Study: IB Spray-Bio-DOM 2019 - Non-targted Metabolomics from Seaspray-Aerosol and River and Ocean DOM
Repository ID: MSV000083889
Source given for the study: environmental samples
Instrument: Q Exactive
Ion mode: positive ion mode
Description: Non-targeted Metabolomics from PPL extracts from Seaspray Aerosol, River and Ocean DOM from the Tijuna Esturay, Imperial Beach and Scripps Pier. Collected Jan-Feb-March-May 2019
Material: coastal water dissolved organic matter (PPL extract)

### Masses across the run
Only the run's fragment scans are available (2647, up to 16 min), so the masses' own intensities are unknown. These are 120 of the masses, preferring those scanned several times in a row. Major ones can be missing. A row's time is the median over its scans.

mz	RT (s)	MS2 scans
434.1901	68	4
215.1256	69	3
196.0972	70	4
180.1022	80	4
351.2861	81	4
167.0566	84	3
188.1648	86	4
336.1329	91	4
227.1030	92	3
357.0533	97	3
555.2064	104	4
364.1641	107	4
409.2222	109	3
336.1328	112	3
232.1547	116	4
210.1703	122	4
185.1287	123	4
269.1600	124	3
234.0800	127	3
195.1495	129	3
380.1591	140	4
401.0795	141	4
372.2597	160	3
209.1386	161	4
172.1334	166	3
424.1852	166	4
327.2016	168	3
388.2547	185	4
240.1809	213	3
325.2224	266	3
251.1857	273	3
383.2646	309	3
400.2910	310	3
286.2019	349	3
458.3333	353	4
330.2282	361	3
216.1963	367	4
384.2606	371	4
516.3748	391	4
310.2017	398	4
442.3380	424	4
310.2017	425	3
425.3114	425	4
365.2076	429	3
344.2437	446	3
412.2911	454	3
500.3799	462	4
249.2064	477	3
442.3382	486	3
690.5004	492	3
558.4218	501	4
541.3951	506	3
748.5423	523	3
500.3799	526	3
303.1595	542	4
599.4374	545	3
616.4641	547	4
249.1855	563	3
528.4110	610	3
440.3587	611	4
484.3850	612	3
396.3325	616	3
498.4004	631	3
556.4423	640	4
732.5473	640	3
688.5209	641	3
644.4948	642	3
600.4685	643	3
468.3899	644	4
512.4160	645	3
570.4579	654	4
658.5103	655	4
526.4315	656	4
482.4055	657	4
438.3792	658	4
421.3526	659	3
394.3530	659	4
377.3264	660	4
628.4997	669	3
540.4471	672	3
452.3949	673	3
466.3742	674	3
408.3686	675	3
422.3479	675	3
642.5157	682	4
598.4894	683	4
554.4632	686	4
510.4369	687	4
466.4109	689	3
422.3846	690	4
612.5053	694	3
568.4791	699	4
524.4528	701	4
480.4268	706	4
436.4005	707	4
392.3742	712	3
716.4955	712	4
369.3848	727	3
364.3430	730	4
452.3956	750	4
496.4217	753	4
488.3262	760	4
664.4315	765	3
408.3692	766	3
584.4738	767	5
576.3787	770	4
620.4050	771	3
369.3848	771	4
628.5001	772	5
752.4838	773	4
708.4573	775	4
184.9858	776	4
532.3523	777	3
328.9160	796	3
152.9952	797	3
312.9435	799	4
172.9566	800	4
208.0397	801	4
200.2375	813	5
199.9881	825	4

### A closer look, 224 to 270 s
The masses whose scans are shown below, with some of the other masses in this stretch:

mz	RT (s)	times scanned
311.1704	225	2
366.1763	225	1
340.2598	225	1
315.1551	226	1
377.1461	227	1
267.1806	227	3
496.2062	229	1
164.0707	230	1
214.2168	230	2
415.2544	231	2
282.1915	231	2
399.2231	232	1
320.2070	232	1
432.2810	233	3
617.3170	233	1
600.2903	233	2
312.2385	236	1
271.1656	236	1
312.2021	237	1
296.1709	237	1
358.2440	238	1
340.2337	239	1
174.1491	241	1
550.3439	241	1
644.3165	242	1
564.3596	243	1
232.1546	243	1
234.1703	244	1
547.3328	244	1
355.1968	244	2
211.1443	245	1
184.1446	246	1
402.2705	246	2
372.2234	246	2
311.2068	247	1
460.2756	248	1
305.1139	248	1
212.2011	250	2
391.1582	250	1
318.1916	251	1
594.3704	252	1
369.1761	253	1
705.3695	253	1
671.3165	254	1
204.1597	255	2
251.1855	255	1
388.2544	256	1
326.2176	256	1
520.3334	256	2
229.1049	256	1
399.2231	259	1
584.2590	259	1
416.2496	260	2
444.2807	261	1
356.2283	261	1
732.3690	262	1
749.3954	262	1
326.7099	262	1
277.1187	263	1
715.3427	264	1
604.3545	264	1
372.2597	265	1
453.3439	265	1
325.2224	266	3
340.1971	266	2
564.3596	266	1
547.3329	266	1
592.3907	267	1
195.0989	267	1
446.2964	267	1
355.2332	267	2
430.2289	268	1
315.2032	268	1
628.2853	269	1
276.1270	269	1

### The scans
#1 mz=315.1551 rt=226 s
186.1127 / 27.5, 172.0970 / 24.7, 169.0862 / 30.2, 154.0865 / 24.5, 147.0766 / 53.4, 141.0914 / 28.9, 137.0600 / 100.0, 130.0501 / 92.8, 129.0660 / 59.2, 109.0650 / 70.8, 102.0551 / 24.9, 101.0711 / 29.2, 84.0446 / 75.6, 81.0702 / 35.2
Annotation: Likely formula C14H22N2O6 ([M+H]+, ion C14H23N2O6+). Estimated probability 0.94. Likely class: Carboxylic acids and derivatives.
Peaks:
- m/z 186.1127 C9H16NO3+ loss of C5H7NO3
- m/z 172.0970 C8H14NO3+ loss of C6H9NO3
- m/z 169.0862 C9H13O3+ loss of C5H10N2O3
- m/z 154.0865 C8H12NO2+ loss of C6H11NO4
- m/z 147.0766 C5H11N2O3+ loss of C9H12O3
- m/z 141.0914 C8H13O2+ loss of C6H10N2O4
- m/z 137.0600 C8H9O2+ loss of C6H14N2O4
- m/z 130.0501 C5H8NO3+ loss of C9H15NO3
- m/z 129.0660 C5H9N2O2+ loss of C9H14O4
- m/z 109.0650 C7H9O+
- m/z 102.0551 C4H8NO2+
- m/z 101.0711 C4H9N2O+
- m/z 84.0446 C4H6NO+
- m/z 81.0702 C6H9+

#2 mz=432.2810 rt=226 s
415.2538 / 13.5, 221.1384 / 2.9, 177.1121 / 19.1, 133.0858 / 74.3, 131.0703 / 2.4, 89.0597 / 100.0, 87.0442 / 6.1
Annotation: Likely Nonaethylene glycol, OCCOCCOCCOCCOCCOCCOCCOCCOCCO (C18H38O10, [M+NH4]+). Estimated probability 0.72. Likely class: Organooxygen compounds.
Possible structures for C18H38O10 [M+NH4]+ (probability):
- Nonaethylene glycol, OCCOCCOCCOCCOCCOCCOCCOCCOCCO (0.72)
- something else (0.28)
Peaks:
- m/z 415.2538 C18H39O10+ loss of NH3
- m/z 177.1121 C8H17O4+ (piece *CCOCCOCCOCCO)
- m/z 89.0597 C4H9O2+ (piece *CCOCCO)
- m/z 87.0442 C4H7O2+

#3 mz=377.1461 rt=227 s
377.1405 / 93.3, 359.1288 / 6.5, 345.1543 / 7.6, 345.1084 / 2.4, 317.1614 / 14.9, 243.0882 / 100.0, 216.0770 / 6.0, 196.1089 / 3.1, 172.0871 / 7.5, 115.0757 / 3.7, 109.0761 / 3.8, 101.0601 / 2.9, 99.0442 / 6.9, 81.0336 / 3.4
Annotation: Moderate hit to Riboflavin, OC(CO)C(O)C(O)Cn1c2nc(=O)nc(O)c-2nc2cc(C)c(C)cc21; C17H20N4O6 as [M+H]+. The formula is firmer than the structure. Belongs to Organoheterocyclic compounds > Pteridines and derivatives.
Peaks:
- m/z 243.0882 C12H11N4O2+ loss of C5H10O4
- m/z 216.0770 C11H10N3O2+ loss of C6H11NO4
- m/z 172.0871 C10H10N3+
- m/z 99.0442 C5H7O2+
- m/z 81.0336 C5H5O+

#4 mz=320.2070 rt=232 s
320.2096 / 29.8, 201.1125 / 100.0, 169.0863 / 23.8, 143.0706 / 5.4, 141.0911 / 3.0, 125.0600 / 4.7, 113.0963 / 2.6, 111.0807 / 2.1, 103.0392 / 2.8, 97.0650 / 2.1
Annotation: Tentative composition C15H30NO6+. Estimated probability 0.61.
Peaks:
- m/z 320.2096 C15H30NO6+ precursor
- m/z 201.1125 C10H17O4+ loss of C5H13NO2
- m/z 169.0863 C9H13O3+
- m/z 143.0706 C7H11O3+ loss of C8H19NO3
- m/z 125.0600 C7H9O2+

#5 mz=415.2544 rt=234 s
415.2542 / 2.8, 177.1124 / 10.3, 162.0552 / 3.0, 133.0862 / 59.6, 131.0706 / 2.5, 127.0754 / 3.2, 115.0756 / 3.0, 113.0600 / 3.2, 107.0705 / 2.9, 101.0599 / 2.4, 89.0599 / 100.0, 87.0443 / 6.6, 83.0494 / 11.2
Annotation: Elutes with scan 2, and together they fit one molecule, C18H38O10, as [M+NH4]+ there and [M+H]+ here. So this ion is probably C18H39O10+.
Peaks:
- m/z 415.2542 C18H39O10+ precursor
- m/z 177.1124 C8H17O4+
- m/z 89.0599 C4H9O2+
- m/z 87.0443 C4H7O2+
- m/z 83.0494 C5H7O+

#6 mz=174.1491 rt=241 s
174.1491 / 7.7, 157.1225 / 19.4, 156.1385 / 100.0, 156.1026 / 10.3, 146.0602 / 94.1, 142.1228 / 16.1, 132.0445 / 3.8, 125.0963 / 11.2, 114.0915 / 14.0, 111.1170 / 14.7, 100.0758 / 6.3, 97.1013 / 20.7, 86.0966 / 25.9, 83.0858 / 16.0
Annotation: Likely formula C9H19NO2 ([M+H]+, ion C9H20NO2+). Estimated probability 0.84.
Peaks:
- m/z 174.1491 C9H20NO2+ precursor
- m/z 157.1225 C9H17O2+ loss of NH3
- m/z 156.1385 C9H18NO+ loss of H2O
- m/z 142.1228 C8H16NO+ loss of CH4O
- m/z 125.0963 C8H13O+
- m/z 114.0915 C6H12NO+ loss of C3H8O
- m/z 111.1170 C8H15+ loss of CH5NO2
- m/z 100.0758 C5H10NO+ loss of C4H10O
- m/z 97.1013 C7H13+ loss of C2H7NO2
- m/z 86.0966 C5H12N+ loss of C4H8O2
- m/z 83.0858 C6H11+ loss of C3H9NO2

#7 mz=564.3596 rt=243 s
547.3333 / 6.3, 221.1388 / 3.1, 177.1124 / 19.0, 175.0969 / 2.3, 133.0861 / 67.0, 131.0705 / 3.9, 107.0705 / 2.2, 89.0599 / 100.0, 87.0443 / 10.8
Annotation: Neutral formula C24H50O13 ([M+NH4]+); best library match dodecaethylene glycol, SMILES OCCOCCOCCOCCOCCOCCOCCOCCOCCOCCOCCOCCO. Belongs to Organooxygen compounds.
Peaks:
- m/z 547.3333 C24H51O13+ loss of NH3
- m/z 221.1388 C10H21O5+ (piece *CCOCCOCCOCCOCCO)
- m/z 177.1124 C8H17O4+ (piece *CCOCCOCCOCCO)
- m/z 175.0969 C8H15O4+
- m/z 131.0705 C6H11O3+
- m/z 89.0599 C4H9O2+ (piece *CCOCCO)
- m/z 87.0443 C4H7O2+

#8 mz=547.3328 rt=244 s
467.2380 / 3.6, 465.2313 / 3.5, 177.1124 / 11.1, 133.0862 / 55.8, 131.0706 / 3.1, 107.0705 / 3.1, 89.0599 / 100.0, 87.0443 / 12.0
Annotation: Comes out with scan 7, and together they fit one molecule, C24H50O13, as [M+NH4]+ there and [M+H]+ here. That would make the ion C24H51O13+.
Peaks:
- m/z 177.1124 C8H17O4+
- m/z 89.0599 C4H9O2+
- m/z 87.0443 C4H7O2+

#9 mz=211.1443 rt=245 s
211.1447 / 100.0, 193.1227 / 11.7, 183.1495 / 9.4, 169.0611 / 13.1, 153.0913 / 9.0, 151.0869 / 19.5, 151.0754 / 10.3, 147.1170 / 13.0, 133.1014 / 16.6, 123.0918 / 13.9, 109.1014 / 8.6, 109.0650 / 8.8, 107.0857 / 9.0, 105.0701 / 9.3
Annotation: Tentative composition C11H19N2O2+. Estimated probability 0.89.
Peaks:
- m/z 211.1447 C11H19N2O2+ precursor
- m/z 183.1495 C10H19N2O+ loss of CO
- m/z 153.0913 C9H13O2+ loss of C2H6N2
- m/z 151.0869 C8H11N2O+ loss of C3H8O
- m/z 151.0754 C9H11O2+ loss of C2H8N2
- m/z 123.0918 C7H11N2+ loss of C4H8O2
- m/z 109.1014 C8H13+ loss of C3H6N2O2
- m/z 109.0650 C7H9O+ loss of C4H10N2O
- m/z 107.0857 C8H11+ loss of C3H8N2O2
- m/z 105.0701 C8H9+ loss of C3H10N2O2

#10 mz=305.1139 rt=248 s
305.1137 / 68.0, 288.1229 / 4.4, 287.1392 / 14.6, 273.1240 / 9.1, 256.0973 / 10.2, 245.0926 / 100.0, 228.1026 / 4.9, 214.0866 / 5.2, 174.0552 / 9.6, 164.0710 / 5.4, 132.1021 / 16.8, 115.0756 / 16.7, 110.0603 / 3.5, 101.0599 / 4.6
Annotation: Likely formula C15H16N2O5 ([M+H]+, ion C15H17N2O5+). Estimated probability 0.84.
Peaks:
- m/z 305.1137 C15H17N2O5+ precursor
- m/z 245.0926 C13H13N2O3+ loss of C2H4O2
- m/z 228.1026 C14H14NO2+ loss of CH3NO3
- m/z 214.0866 C13H12NO2+ loss of C2H5NO3
- m/z 174.0552 C10H8NO2+ loss of C5H9NO3
- m/z 164.0710 C9H10NO2+ loss of C6H7NO3
- m/z 115.0756 C6H11O2+ loss of C9H6N2O3
- m/z 101.0599 C5H9O2+

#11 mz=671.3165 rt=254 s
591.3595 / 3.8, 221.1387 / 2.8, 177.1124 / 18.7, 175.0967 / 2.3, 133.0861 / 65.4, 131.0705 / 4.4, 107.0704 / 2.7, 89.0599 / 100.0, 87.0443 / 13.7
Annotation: Likely formula C26H54O17S ([M+H]+, ion C26H55O17S+). Estimated probability 0.81. Likely class: Organic sulfuric acids and derivatives.
Possible structures for C26H54O17S [M+H]+ (probability):
- O=S(=O)(O)OCCOCCOCCOCCOCCOCCOCCOCCOCCOCCOCCOCCOCCO (0.49)
- something else (0.51)
Peaks:
- m/z 177.1124 C8H17O4+
- m/z 131.0705 C6H11O3+
- m/z 89.0599 C4H9O2+
- m/z 87.0443 C4H7O2+

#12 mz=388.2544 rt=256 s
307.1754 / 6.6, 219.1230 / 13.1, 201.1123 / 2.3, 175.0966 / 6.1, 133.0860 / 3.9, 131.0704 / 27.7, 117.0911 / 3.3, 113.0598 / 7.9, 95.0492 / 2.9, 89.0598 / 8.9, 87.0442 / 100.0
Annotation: Tentatively Octaethylene glycol, OCCOCCOCCOCCOCCOCCOCCOCCO (C16H34O9, [M+NH4]+). Estimated probability 0.66. Likely class: Organooxygen compounds.
Possible structures for C16H34O9 [M+NH4]+ (probability):
- Octaethylene glycol, OCCOCCOCCOCCOCCOCCOCCOCCO (0.66)
- something else (0.34)
Peaks:
- m/z 307.1754 C14H27O7+
- m/z 175.0966 C8H15O4+
- m/z 131.0704 C6H11O3+
- m/z 113.0598 C6H9O2+
- m/z 89.0598 C4H9O2+
- m/z 87.0442 C4H7O2+

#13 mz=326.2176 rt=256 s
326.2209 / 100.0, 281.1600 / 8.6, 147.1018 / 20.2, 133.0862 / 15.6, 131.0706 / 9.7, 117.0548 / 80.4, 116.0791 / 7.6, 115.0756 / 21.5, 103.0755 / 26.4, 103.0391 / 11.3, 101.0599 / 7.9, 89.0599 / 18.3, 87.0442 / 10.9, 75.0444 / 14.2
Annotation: Losses from the precursor: C2H7N to 281.1600. Formula candidates: C14H32NO7+, score 0.61. Assuming C14H32NO7+: assigned ions: 281.1600 C12H25O7+, 147.1018 C7H15O3+, 131.0706 C6H11O3+, 117.0548 C5H9O3+, 115.0756 C6H11O2+, 103.0755 C5H11O2+, 103.0391 C4H7O3+, 101.0599 C5H9O2+, 89.0599 C4H9O2+, 87.0442 C4H7O2+, 75.0444 C3H7O2+.

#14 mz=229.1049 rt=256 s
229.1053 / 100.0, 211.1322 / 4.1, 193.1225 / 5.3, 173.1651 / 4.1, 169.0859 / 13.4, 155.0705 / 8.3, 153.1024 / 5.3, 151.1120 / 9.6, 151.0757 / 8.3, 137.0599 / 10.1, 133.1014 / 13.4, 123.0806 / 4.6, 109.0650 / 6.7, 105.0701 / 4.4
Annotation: Likely formula C9H18O5 ([M+Na]+, ion C9H18NaO5+). This ion alone may not settle the call. Estimated probability 0.86.
Peaks:
- m/z 229.1053 C9H18NaO5+ precursor
- m/z 169.0859 C9H13O3+
- m/z 155.0705 C8H11O3+
- m/z 151.0757 C9H11O2+
- m/z 137.0599 C8H9O2+
- m/z 123.0806 C8H11O+
- m/z 109.0650 C7H9O+
- m/z 105.0701 C8H9+

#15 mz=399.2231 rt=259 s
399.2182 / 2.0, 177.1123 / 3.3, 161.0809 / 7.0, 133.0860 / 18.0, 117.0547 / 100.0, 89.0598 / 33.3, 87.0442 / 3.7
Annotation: Tentatively COC(=O)COCCOCCOCCOCCOCCOCCOCCO (C17H34O10, [M+H]+). Estimated probability 0.60. Likely class: Carboxylic acids and derivatives.
Possible structures for C17H34O10 [M+H]+ (probability):
- COC(=O)COCCOCCOCCOCCOCCOCCOCCO (0.60)
- O=C(O)CCOCCOCCOCCOCCOCCOCCOCCO (0.05)
- something else (0.35)
Peaks:
- m/z 161.0809 C7H13O4+
- m/z 117.0547 C5H9O3+
- m/z 89.0598 C4H9O2+

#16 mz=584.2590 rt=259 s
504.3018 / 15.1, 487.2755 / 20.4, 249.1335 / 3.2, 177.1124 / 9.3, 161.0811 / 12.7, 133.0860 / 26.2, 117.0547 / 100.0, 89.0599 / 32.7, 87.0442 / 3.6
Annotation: Likely formula C21H42O15S ([M+NH4]+, ion C21H46NO15S+). Estimated probability 0.79.
Possible structures for C21H42O15S [M+NH4]+ (probability):
- COC(=O)COCCOCCOCCOCCOCCOCCOCCOCCOCCOS(=O)(=O)O (in silico) (0.16)
- something else (0.84)
Peaks:
- m/z 504.3018 C21H46NO12+ loss of SO3
- m/z 487.2755 C21H43O12+ loss of H3NO3S
- m/z 177.1124 C8H17O4+
- m/z 161.0811 C7H13O4+
- m/z 117.0547 C5H9O3+
- m/z 89.0599 C4H9O2+

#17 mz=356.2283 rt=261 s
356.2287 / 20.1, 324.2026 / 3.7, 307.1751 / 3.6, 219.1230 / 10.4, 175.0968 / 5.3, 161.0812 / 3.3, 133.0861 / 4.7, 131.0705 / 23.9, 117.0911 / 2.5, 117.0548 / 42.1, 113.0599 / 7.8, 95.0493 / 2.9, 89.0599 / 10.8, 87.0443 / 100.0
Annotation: Likely formula C15H30O8 ([M+NH4]+, ion C15H34NO8+). Estimated probability 0.87.
Peaks:
- m/z 356.2287 C15H34NO8+ precursor
- m/z 175.0968 C8H15O4+
- m/z 131.0705 C6H11O3+
- m/z 117.0548 C5H9O3+
- m/z 113.0599 C6H9O2+
- m/z 89.0599 C4H9O2+
- m/z 87.0443 C4H7O2+

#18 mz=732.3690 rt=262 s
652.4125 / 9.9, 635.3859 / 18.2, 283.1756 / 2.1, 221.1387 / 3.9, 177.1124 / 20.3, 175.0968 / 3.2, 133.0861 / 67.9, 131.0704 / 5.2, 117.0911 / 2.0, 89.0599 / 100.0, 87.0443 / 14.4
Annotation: Tentatively O=S(=O)(O)OCCOCCOCCOCCOCCOCCOCCOCCOCCOCCOCCOCCOCCOCCO (C28H58O18S, [M+NH4]+). Estimated probability 0.68.
Possible structures for C28H58O18S [M+NH4]+ (probability):
- O=S(=O)(O)OCCOCCOCCOCCOCCOCCOCCOCCOCCOCCOCCOCCOCCOCCO (0.68)
- something else (0.32)
Peaks:
- m/z 635.3859 C28H59O15+ loss of H3NO3S
- m/z 177.1124 C8H17O4+
- m/z 131.0704 C6H11O3+
- m/z 89.0599 C4H9O2+
- m/z 87.0443 C4H7O2+

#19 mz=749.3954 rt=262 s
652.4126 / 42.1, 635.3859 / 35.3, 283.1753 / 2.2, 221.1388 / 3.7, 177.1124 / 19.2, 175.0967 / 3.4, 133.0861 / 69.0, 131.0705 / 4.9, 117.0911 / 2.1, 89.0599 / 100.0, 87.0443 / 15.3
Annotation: Tentative composition C28H65N2O18S+. This ion alone may not settle the call. Estimated probability 0.77.
Peaks:
- m/z 177.1124 C8H17O4+
- m/z 131.0705 C6H11O3+
- m/z 89.0599 C4H9O2+
- m/z 87.0443 C4H7O2+

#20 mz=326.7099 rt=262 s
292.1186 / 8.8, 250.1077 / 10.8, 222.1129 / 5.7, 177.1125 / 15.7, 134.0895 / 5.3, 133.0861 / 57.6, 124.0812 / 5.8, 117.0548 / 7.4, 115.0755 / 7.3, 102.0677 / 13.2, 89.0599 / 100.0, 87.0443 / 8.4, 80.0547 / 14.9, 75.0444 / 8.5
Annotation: Low-mass fragments fit 117.0548 C5H9O3+, 115.0755 C6H11O2+, 89.0599 C4H9O2+, 87.0443 C4H7O2+, 75.0444 C3H7O2+. Often a marker: 89.0599 (polyethylene glycol unit); isomers are possible.

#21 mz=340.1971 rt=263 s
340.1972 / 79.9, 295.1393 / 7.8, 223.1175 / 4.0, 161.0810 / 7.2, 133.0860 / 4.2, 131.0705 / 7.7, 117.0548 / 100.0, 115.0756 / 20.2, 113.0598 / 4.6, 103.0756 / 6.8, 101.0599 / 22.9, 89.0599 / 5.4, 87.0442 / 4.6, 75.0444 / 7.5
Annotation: Likely formula C14H26O8 ([M+NH4]+, ion C14H30NO8+). Estimated probability 0.81.
Peaks:
- m/z 340.1972 C14H30NO8+ precursor
- m/z 295.1393 C12H23O8+ loss of C2H7N
- m/z 161.0810 C7H13O4+ loss of C7H17NO4
- m/z 131.0705 C6H11O3+
- m/z 117.0548 C5H9O3+
- m/z 115.0756 C6H11O2+
- m/z 113.0598 C6H9O2+
- m/z 103.0756 C5H11O2+
- m/z 101.0599 C5H9O2+
- m/z 89.0599 C4H9O2+
- m/z 87.0442 C4H7O2+
- m/z 75.0444 C3H7O2+

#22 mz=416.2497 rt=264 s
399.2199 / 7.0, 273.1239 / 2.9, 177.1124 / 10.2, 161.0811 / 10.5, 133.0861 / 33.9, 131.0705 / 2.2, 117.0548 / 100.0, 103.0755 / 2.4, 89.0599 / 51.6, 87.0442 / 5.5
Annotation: Elutes with scan 15, and the two masses fit one molecule, C17H34O10, as [M+H]+ there and [M+NH4]+ here. Tentatively COC(=O)COCCOCCOCCOCCOCCOCCOCCO or a related isomer (C17H34O10, [M+NH4]+). Estimated probability 0.52. Likely class: Carboxylic acids and derivatives.
Possible structures for C17H34O10 [M+NH4]+ (probability):
- COC(=O)COCCOCCOCCOCCOCCOCCOCCO (0.38)
- something else (0.62)
Peaks:
- m/z 177.1124 C8H17O4+
- m/z 161.0811 C7H13O4+
- m/z 117.0548 C5H9O3+
- m/z 89.0599 C4H9O2+
- m/z 87.0442 C4H7O2+

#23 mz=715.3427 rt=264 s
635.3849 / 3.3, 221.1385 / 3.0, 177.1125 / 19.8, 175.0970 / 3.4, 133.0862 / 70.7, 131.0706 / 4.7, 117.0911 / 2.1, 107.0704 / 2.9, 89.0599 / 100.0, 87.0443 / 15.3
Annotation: Elutes with scan 18, and together they fit one molecule, C28H58O18S, as [M+NH4]+ there and [M+H]+ here. The ion is then C28H59O18S+.
Possible structures for C28H58O18S [M+H]+ (probability):
- O=S(=O)(O)OCCOCCOCCOCCOCCOCCOCCOCCOCCOCCOCCOCCOCCOCCO (0.46)
- O=S(=O)(OCCOCCOCCOCCOCCOCCOCCO)OCCOCCOCCOCCOCCOCCOCCO (in silico) (0.03)
- something else (0.51)
Peaks:
- m/z 177.1125 C8H17O4+
- m/z 131.0706 C6H11O3+
- m/z 89.0599 C4H9O2+
- m/z 87.0443 C4H7O2+

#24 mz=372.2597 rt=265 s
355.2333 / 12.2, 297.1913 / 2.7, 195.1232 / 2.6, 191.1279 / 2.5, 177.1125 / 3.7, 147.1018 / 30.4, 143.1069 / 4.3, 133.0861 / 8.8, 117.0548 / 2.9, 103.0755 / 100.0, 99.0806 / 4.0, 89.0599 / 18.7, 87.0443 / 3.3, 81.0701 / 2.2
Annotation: Likely COCCOCCOCCOCCOCCOCCOCCOC (C16H34O8, [M+NH4]+). Estimated probability 0.78. Likely class: Organooxygen compounds.
Possible structures for C16H34O8 [M+NH4]+ (probability):
- COCCOCCOCCOCCOCCOCCOCCOC (0.78)
- something else (0.22)
Peaks:
- m/z 355.2333 C16H35O8+ loss of NH3
- m/z 147.1018 C7H15O3+ (piece *CCOCCOCCOC)
- m/z 143.1069 C8H15O2+
- m/z 103.0755 C5H11O2+ (piece *CCOCCOC)
- m/z 99.0806 C6H11O+
- m/z 89.0599 C4H9O2+ (piece *COCCOC)

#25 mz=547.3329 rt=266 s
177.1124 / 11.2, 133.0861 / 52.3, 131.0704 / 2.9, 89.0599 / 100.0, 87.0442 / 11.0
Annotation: Likely dodecaethylene glycol, OCCOCCOCCOCCOCCOCCOCCOCCOCCOCCOCCOCCO (C24H50O13, [M+H]+). Estimated probability 0.84. Likely class: Organooxygen compounds.
Possible structures for C24H50O13 [M+H]+ (probability):
- dodecaethylene glycol, OCCOCCOCCOCCOCCOCCOCCOCCOCCOCCOCCOCCO (0.84)
- something else (0.16)
Peaks:
- m/z 177.1124 C8H17O4+ (piece *CCOCCOCCOCCO)
- m/z 89.0599 C4H9O2+ (piece *CCOCCO)
- m/z 87.0442 C4H7O2+

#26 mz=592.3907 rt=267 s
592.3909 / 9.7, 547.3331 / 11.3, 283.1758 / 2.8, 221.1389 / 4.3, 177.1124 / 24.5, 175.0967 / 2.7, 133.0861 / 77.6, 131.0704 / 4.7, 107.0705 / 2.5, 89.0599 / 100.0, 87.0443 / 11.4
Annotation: Likely formula C26H54O13 ([M+NH4]+, ion C26H58NO13+). Estimated probability 0.77. Likely class: Organooxygen compounds.
Possible structures for C26H54O13 [M+NH4]+ (probability):
- CCOCCOCCOCCOCCOCCOCCOCCOCCOCCOCCOCCOCCO (0.43)
- OCCOCCOCCOCCOCCOCCCCOCCOCCOCCOCCOCCOCCO (0.05)
- something else (0.52)
Peaks:
- m/z 592.3909 C26H58NO13+ precursor
- m/z 547.3331 C24H51O13+ loss of C2H7N
- m/z 221.1389 C10H21O5+
- m/z 177.1124 C8H17O4+
- m/z 131.0704 C6H11O3+
- m/z 89.0599 C4H9O2+
- m/z 87.0443 C4H7O2+

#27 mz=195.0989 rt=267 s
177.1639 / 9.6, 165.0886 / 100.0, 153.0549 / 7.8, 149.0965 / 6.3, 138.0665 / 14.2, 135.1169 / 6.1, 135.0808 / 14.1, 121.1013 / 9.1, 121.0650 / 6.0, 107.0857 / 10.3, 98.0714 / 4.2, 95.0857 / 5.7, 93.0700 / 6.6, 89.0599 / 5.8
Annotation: Likely formula C11H14O3 ([M+H]+, ion C11H15O3+).

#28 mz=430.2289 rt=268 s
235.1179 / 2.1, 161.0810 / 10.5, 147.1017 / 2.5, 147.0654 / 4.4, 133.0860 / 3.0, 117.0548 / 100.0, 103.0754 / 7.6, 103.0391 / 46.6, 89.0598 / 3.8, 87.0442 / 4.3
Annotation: Likely COC(=O)COCCOCCOCCOCCOCCOCCOCC(=O)O (C17H32O11, [M+NH4]+). Estimated probability 0.74. Likely class: Carboxylic acids and derivatives.
Possible structures for C17H32O11 [M+NH4]+ (probability):
- COC(=O)COCCOCCOCCOCCOCCOCCOCC(=O)O (0.74)
- something else (0.26)
Peaks:
- m/z 161.0810 C7H13O4+ (piece *CCOCCOCC(=O)OC)
- m/z 147.0654 C6H11O4+
- m/z 117.0548 C5H9O3+ (piece *CCOCC(=O)OC)
- m/z 103.0754 C5H11O2+
- m/z 103.0391 C4H7O3+
- m/z 87.0442 C4H7O2+

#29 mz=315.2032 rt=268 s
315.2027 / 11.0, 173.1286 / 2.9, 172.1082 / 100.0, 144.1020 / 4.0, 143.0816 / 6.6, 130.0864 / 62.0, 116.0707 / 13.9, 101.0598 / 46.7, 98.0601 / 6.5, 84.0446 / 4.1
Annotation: Formula candidates: C14H27N4O4+, score 0.81. The first would be C14H26N4O4 as [M+H]+. Assuming C14H27N4O4+: assigned ions: 172.1082 C7H14N3O2+, 143.0816 C6H11N2O2+, 130.0864 C6H12NO2+, 116.0707 C5H10NO2+, 101.0598 C5H9O2+, 98.0601 C5H8NO+, 84.0446 C4H6NO+.

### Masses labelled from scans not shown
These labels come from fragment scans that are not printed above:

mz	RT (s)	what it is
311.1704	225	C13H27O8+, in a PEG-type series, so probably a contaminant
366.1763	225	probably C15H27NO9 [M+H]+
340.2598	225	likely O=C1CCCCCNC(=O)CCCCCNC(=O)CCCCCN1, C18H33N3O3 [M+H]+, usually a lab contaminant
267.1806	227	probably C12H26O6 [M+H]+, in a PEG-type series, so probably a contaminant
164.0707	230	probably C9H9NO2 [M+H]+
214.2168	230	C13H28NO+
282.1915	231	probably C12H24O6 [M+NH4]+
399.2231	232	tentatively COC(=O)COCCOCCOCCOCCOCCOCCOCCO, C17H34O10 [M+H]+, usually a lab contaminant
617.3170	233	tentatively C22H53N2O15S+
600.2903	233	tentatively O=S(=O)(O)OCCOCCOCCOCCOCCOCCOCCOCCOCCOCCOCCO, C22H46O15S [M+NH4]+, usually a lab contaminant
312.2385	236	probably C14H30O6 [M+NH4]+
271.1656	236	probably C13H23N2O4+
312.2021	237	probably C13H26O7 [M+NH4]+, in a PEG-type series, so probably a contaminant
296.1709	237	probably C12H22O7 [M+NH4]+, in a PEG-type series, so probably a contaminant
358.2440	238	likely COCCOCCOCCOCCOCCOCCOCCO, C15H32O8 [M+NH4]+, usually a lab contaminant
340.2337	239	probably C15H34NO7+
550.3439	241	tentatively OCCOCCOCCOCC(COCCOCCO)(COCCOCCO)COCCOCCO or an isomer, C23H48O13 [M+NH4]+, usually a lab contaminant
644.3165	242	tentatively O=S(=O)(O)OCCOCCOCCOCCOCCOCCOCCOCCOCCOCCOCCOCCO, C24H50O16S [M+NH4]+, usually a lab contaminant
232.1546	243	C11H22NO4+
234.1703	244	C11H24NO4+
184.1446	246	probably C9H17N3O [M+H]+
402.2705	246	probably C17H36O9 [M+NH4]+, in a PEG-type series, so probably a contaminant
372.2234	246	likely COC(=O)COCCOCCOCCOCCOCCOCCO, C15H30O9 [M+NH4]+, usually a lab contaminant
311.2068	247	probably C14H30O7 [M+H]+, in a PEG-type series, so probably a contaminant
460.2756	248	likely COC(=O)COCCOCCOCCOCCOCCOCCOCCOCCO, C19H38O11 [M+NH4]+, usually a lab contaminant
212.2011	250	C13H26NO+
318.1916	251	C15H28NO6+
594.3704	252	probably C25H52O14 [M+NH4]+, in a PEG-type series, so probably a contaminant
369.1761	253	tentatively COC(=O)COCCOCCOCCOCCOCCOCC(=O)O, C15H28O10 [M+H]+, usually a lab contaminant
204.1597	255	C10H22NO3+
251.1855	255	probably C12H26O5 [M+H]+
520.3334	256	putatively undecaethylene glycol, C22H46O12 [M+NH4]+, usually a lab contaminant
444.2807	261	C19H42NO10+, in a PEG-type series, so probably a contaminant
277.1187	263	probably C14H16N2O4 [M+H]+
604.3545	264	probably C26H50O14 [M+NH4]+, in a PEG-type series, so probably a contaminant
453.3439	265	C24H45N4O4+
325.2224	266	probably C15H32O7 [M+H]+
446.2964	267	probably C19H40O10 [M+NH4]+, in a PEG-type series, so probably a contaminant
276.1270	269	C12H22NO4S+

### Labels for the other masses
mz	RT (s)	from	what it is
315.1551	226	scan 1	probably C14H22N2O6 [M+H]+
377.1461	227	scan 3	tentatively Riboflavin or an isomer, C17H20N4O6 [M+H]+
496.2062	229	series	likely a PEG-type polymer or detergent, one of a series 44.026 Da apart in neutral mass
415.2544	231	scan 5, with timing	probably [M+H]+ of the molecule that gives 432.2810 (likely Nonaethylene glycol), usually a lab contaminant
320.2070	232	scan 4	tentatively C15H30NO6+
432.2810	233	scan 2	likely Nonaethylene glycol, C18H38O10 [M+NH4]+, usually a lab contaminant
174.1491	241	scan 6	probably C9H19NO2 [M+H]+
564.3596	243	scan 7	putatively dodecaethylene glycol, C24H50O13 [M+NH4]+, usually a lab contaminant
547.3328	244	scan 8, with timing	probably [M+H]+ of the molecule that gives 564.3596 (putatively dodecaethylene glycol), usually a lab contaminant
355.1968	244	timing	probably [M+H]+ of the molecule that gives 372.2234 (likely COC(=O)COCCOCCOCCOCCOCCOCCO), usually a lab contaminant
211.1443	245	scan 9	tentatively C11H19N2O2+
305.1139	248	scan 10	probably C15H16N2O5 [M+H]+
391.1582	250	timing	probably [M+Na]+ of the molecule that gives 369.1761 (tentatively COC(=O)COCCOCCOCCOCCOCCOCC(=O)O), usually a lab contaminant
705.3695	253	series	likely a PEG-type polymer or detergent, one of a series 44.026 Da apart in neutral mass
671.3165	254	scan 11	probably C26H54O17S [M+H]+, in a PEG-type series, so probably a contaminant
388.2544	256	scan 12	tentatively Octaethylene glycol, C16H34O9 [M+NH4]+, usually a lab contaminant
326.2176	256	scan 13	no label
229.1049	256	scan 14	probably C9H18O5 [M+Na]+
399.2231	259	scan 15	tentatively COC(=O)COCCOCCOCCOCCOCCOCCOCCO, C17H34O10 [M+H]+, usually a lab contaminant
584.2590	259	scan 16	probably C21H42O15S [M+NH4]+, in a PEG-type series, so probably a contaminant
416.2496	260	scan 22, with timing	probably [M+NH4]+ of the molecule that gives 399.2231 (tentatively COC(=O)COCCOCCOCCOCCOCCOCCOCCO), usually a lab contaminant
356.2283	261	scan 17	probably C15H30O8 [M+NH4]+, in a PEG-type series, so probably a contaminant
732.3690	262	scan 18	tentatively O=S(=O)(O)OCCOCCOCCOCCOCCOCCOCCOCCOCCOCCOCCOCCOCCOCCO, C28H58O18S [M+NH4]+, usually a lab contaminant
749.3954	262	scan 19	tentatively C28H65N2O18S+
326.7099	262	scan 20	no label
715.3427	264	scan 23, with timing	probably [M+H]+ of the molecule that gives 732.3690 (C28H58O18S), usually a lab contaminant
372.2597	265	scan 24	likely COCCOCCOCCOCCOCCOCCOCCOC, C16H34O8 [M+NH4]+, usually a lab contaminant
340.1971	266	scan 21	probably C14H26O8 [M+NH4]+, in a PEG-type series, so probably a contaminant
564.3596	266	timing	probably [M+NH4]+ of the molecule that gives 547.3329 (likely dodecaethylene glycol), usually a lab contaminant
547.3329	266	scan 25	likely dodecaethylene glycol, C24H50O13 [M+H]+, usually a lab contaminant
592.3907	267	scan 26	probably C26H54O13 [M+NH4]+, in a PEG-type series, so probably a contaminant
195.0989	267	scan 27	probably C11H14O3 [M+H]+
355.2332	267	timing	probably [M+H]+ of the molecule that gives 372.2597 (likely COCCOCCOCCOCCOCCOCCOCCOC), usually a lab contaminant
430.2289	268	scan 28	likely COC(=O)COCCOCCOCCOCCOCCOCCOCC(=O)O, C17H32O11 [M+NH4]+, usually a lab contaminant
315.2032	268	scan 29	no label
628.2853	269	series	likely a PEG-type polymer or detergent, one of a series 44.026 Da apart in neutral mass

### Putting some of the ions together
- At 233 s, 2 masses probably come from one molecule, likely Nonaethylene glycol (C18H38O10), usually a lab contaminant: 432.2810 [M+NH4]+ and 415.2544 [M+H]+.
- At 243 s, 2 masses probably come from one molecule, putatively dodecaethylene glycol (C24H50O13), usually a lab contaminant: 564.3596 [M+NH4]+ and 547.3328 [M+H]+.
- At 246 s, 2 masses probably come from one molecule, likely COC(=O)COCCOCCOCCOCCOCCOCCO (C15H30O9), usually a lab contaminant: 372.2234 [M+NH4]+ and 355.1968 [M+H]+.
- At 253 s, 2 masses probably come from one molecule, tentatively COC(=O)COCCOCCOCCOCCOCCOCC(=O)O (C15H28O10), usually a lab contaminant: 369.1761 [M+H]+ and 391.1582 [M+Na]+.
- At 259 s, 2 masses probably come from one molecule, tentatively COC(=O)COCCOCCOCCOCCOCCOCCOCCO (C17H34O10), usually a lab contaminant: 399.2231 [M+H]+ and 416.2496 [M+NH4]+.
- At 262 s, 2 masses probably come from one molecule, tentatively O=S(=O)(O)OCCOCCOCCOCCOCCOCCOCCOCCOCCOCCOCCOCCOCCOCCO (C28H58O18S), usually a lab contaminant: 732.3690 [M+NH4]+ and 715.3427 [M+H]+.
- At 265 s, 2 masses probably come from one molecule, likely COCCOCCOCCOCCOCCOCCOCCOC (C16H34O8), usually a lab contaminant: 372.2597 [M+NH4]+ and 355.2332 [M+H]+.
- At 266 s, 2 masses probably come from one molecule, likely dodecaethylene glycol (C24H50O13), usually a lab contaminant: 547.3329 [M+H]+ and 564.3596 [M+NH4]+.